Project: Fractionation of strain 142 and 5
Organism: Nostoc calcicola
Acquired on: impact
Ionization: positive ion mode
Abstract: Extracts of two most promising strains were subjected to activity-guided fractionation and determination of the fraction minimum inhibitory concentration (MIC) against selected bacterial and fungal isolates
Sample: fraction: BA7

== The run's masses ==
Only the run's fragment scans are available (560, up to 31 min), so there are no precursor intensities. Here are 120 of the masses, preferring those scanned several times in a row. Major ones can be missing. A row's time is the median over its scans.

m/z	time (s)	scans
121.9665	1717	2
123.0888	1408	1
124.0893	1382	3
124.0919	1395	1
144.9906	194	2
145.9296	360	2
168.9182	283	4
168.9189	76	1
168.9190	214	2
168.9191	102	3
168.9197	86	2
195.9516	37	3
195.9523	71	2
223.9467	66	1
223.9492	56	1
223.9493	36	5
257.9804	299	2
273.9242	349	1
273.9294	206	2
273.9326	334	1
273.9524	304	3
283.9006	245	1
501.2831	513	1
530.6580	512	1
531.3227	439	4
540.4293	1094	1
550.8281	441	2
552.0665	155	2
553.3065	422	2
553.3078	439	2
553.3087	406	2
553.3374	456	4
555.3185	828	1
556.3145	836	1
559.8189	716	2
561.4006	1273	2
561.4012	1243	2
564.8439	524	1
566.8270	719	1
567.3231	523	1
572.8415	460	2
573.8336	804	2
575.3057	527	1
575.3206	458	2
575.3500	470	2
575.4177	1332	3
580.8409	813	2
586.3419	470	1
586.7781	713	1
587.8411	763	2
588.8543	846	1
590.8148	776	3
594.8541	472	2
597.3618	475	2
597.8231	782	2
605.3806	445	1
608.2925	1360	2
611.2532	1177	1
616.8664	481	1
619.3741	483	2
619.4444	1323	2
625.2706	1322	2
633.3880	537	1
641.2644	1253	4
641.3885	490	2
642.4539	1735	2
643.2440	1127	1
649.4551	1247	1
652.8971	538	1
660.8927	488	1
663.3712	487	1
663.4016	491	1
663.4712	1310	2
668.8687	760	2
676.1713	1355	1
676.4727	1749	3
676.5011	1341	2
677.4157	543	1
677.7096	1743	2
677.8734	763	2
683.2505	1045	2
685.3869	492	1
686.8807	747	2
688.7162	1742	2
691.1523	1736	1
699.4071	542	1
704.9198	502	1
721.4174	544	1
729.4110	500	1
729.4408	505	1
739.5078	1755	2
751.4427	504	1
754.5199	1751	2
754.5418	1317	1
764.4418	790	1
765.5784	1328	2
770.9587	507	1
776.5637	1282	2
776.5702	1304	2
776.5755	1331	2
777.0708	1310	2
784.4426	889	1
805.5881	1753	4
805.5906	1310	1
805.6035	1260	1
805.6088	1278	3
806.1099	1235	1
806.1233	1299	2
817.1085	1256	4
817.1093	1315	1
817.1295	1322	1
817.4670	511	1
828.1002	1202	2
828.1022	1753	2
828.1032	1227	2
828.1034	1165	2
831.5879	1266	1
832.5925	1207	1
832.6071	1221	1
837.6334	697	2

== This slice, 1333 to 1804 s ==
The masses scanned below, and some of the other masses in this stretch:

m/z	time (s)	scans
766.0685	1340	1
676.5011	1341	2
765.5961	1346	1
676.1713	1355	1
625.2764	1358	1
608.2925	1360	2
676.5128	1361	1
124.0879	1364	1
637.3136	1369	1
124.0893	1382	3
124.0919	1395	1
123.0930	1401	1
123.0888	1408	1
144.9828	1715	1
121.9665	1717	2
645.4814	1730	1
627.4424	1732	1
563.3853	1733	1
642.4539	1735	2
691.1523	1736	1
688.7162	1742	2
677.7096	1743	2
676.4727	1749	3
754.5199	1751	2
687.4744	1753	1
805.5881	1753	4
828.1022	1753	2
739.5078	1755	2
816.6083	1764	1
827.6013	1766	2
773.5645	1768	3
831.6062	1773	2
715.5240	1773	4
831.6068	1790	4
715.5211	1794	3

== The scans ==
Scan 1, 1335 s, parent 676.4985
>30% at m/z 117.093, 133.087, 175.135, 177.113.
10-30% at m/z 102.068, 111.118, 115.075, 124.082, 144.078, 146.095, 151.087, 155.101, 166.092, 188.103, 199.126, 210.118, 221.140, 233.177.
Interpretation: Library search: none. No confident formula. Small ions: 111.118 C8H15+.

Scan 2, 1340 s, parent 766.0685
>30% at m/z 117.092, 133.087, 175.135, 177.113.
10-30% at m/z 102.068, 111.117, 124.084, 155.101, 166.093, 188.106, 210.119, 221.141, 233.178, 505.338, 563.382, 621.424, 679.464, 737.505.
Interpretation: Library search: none. No confident formula. Small ions: 111.117 C8H15+.

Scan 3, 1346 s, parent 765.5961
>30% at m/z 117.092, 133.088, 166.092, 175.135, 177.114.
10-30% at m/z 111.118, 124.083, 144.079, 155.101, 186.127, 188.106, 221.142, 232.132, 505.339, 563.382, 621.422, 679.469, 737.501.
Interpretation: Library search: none. No confident formula. Small ions: 111.118 C8H15+.

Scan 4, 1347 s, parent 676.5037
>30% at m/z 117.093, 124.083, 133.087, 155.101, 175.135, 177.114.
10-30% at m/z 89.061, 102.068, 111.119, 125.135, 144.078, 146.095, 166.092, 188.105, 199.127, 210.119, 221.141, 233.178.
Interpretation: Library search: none. No confident formula. Small ions: 125.135 C9H17+, 111.119 C8H15+, 89.061 C4H9O2+.

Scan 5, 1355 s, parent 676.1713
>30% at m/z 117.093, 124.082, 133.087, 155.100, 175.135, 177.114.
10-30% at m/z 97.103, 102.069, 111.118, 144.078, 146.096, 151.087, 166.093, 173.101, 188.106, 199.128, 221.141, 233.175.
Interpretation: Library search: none. No confident formula. Small ions: 111.118 C8H15+, 97.103 C7H13+.

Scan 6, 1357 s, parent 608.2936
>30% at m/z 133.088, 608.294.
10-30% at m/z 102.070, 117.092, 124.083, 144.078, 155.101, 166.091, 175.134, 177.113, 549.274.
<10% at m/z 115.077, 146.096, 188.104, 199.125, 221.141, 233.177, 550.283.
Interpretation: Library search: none. No confident formula.

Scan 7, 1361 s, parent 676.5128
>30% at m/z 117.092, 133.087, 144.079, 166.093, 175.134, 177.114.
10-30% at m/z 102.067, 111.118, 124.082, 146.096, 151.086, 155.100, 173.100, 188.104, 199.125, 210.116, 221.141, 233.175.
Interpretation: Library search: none. No confident formula. Small ions: 111.118 C8H15+.

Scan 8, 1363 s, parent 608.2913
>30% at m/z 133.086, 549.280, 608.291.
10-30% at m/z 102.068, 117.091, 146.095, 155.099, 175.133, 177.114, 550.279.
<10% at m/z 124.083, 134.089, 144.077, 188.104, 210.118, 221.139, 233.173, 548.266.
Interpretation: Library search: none. No confident formula. Mass differences fit C2H4O2 to 548.266.

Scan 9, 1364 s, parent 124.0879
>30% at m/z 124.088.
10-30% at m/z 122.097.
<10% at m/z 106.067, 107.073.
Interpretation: Tentative composition C6H10N3+. This spectrum alone may not be enough to confirm it.

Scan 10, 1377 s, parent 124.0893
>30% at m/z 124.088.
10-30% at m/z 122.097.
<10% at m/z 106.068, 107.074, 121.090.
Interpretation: Tentative composition C6H10N3+.

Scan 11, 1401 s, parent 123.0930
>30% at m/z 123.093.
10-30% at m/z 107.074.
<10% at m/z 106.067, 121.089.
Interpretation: Tentative composition C7H11N2+. Confidence 0.65.
Fragment ions: 106.067 C7H8N+ loss of NH3

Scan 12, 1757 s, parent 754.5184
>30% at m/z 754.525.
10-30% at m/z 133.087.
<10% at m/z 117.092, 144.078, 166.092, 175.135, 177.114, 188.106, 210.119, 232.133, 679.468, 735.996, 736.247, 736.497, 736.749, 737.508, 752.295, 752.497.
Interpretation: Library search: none. No confident formula.

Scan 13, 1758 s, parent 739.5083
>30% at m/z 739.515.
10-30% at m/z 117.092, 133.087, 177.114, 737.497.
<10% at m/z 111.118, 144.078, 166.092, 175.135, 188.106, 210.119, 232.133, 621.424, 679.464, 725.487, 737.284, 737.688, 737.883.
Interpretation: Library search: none. No confident formula. Small ions: 111.118 C8H15+.

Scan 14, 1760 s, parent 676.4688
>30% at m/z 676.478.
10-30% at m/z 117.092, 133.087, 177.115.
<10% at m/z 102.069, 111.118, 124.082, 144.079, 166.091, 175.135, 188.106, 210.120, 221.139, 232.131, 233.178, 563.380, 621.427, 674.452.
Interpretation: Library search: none. No confident formula. Small ions: 111.118 C8H15+.

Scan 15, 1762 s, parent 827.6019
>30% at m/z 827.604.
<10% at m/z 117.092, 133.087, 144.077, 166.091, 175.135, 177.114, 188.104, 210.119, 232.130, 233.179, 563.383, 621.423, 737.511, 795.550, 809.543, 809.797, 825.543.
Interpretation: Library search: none. No confident formula.

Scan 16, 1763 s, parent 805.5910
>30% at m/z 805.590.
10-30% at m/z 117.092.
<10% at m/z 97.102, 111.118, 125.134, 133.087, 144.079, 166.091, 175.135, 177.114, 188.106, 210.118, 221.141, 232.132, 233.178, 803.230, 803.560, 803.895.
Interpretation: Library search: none. No confident formula. Small ions: 125.134 C9H17+, 111.118 C8H15+, 97.102 C7H13+.

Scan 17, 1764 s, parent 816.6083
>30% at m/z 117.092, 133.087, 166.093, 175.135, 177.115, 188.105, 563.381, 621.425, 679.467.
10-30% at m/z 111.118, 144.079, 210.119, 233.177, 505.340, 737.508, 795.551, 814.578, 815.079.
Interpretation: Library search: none. No confident formula. Small ions: 111.118 C8H15+.

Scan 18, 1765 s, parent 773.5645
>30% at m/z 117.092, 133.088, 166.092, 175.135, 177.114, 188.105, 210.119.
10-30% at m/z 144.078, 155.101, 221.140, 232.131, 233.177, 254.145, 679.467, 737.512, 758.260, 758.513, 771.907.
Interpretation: C39H81O14+; most likely C39H80O14 as [M+H]+. No structure assigned. Confidence 0.78.
Fragment ions: 117.092 C6H13O2+; 175.135 C9H19O3+; 233.177 C12H25O4+

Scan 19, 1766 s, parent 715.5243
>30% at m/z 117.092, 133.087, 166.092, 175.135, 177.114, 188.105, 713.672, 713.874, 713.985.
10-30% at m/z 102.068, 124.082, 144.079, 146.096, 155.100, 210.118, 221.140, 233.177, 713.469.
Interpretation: Tentative composition C36H75O13+. Confidence 0.58.
Fragment ions: 117.092 C6H13O2+; 175.135 C9H19O3+; 233.177 C12H25O4+

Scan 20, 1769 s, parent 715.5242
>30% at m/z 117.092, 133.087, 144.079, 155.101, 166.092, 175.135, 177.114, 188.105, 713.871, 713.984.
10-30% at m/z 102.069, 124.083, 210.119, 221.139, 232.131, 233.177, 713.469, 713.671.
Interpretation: Tentative composition C36H75O13+. Confidence 0.58.
Fragment ions: 117.092 C6H13O2+; 175.135 C9H19O3+; 233.177 C12H25O4+

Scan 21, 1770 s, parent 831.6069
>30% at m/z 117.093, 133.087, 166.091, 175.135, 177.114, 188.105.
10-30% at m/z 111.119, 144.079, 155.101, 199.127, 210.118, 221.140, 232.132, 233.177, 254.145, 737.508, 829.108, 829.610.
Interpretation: C42H87O15+; most likely C42H86O15 as [M+H]+. No structure assigned. A better scan would help confirm this. Confidence 0.71.
Chance of each structure for C42H86O15 [M+H]+: CC(O)COC(C)COC(C)COC(C)COC(C)COC(C)COC(C)COC(C)COC(C)COC(C)COC(C)COC(C)COC(C)COC(C)CO, p=0.11; not listed, p=0.89
Fragment ions: 111.119 C8H15+; 117.093 C6H13O2+; 175.135 C9H19O3+; 233.177 C12H25O4+

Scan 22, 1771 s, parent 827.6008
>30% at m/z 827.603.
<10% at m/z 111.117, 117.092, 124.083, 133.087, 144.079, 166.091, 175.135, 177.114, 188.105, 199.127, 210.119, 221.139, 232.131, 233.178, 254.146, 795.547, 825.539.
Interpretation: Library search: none. No confident formula. Small ions: 111.117 C8H15+.

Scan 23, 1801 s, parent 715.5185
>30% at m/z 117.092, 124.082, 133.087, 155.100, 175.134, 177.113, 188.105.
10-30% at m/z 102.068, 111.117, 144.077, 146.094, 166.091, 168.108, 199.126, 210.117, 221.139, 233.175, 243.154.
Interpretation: Tentative composition C36H75O13+. Confidence 0.58.
Fragment ions: 111.117 C8H15+; 117.092 C6H13O2+; 175.134 C9H19O3+; 233.175 C12H25O4+

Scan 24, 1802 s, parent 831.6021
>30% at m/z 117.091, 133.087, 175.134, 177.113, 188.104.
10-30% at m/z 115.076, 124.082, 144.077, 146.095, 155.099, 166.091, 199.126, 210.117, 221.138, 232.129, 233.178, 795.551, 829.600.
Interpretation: Tentative composition C42H87O15+. A better scan would help confirm this. Confidence 0.70.
Chance of each structure for C42H86O15 [M+H]+: CC(O)COC(C)COC(C)COC(C)COC(C)COC(C)COC(C)COC(C)COC(C)COC(C)COC(C)COC(C)COC(C)COC(C)CO, p=0.11; not listed, p=0.89
Fragment ions: 115.076 C6H11O2+; 117.091 C6H13O2+; 175.134 C9H19O3+; 233.178 C12H25O4+

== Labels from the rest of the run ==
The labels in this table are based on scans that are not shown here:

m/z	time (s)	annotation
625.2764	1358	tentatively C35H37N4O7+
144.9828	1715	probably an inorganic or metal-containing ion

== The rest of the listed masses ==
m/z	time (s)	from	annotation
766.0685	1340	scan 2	not assigned
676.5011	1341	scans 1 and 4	not assigned
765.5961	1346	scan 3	not assigned
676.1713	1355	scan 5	not assigned
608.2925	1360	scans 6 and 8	not assigned
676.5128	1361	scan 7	not assigned
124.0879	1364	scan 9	tentatively C6H10N3+
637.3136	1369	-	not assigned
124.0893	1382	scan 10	tentatively C6H10N3+
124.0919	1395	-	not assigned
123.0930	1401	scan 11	tentatively C7H11N2+
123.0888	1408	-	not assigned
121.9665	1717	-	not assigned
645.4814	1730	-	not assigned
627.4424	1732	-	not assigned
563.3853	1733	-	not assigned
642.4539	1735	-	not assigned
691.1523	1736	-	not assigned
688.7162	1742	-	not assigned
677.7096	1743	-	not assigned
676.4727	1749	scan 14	not assigned
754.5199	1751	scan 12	not assigned
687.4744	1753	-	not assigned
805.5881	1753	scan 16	not assigned
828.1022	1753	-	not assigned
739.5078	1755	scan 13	not assigned
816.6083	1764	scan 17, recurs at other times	not assigned (perhaps background, or a peak's tail)
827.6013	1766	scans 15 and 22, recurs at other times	not assigned (perhaps background, or a peak's tail)
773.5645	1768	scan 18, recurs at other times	probably C39H80O14 [M+H]+ (perhaps background, or a peak's tail)
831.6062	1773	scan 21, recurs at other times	probably C42H86O15 [M+H]+ (perhaps background, or a peak's tail)
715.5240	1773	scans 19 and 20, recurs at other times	tentatively C36H75O13+ (perhaps background, or a peak's tail)
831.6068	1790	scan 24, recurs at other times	tentatively C42H87O15+ (perhaps background, or a peak's tail)
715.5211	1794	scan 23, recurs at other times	tentatively C36H75O13+ (perhaps background, or a peak's tail)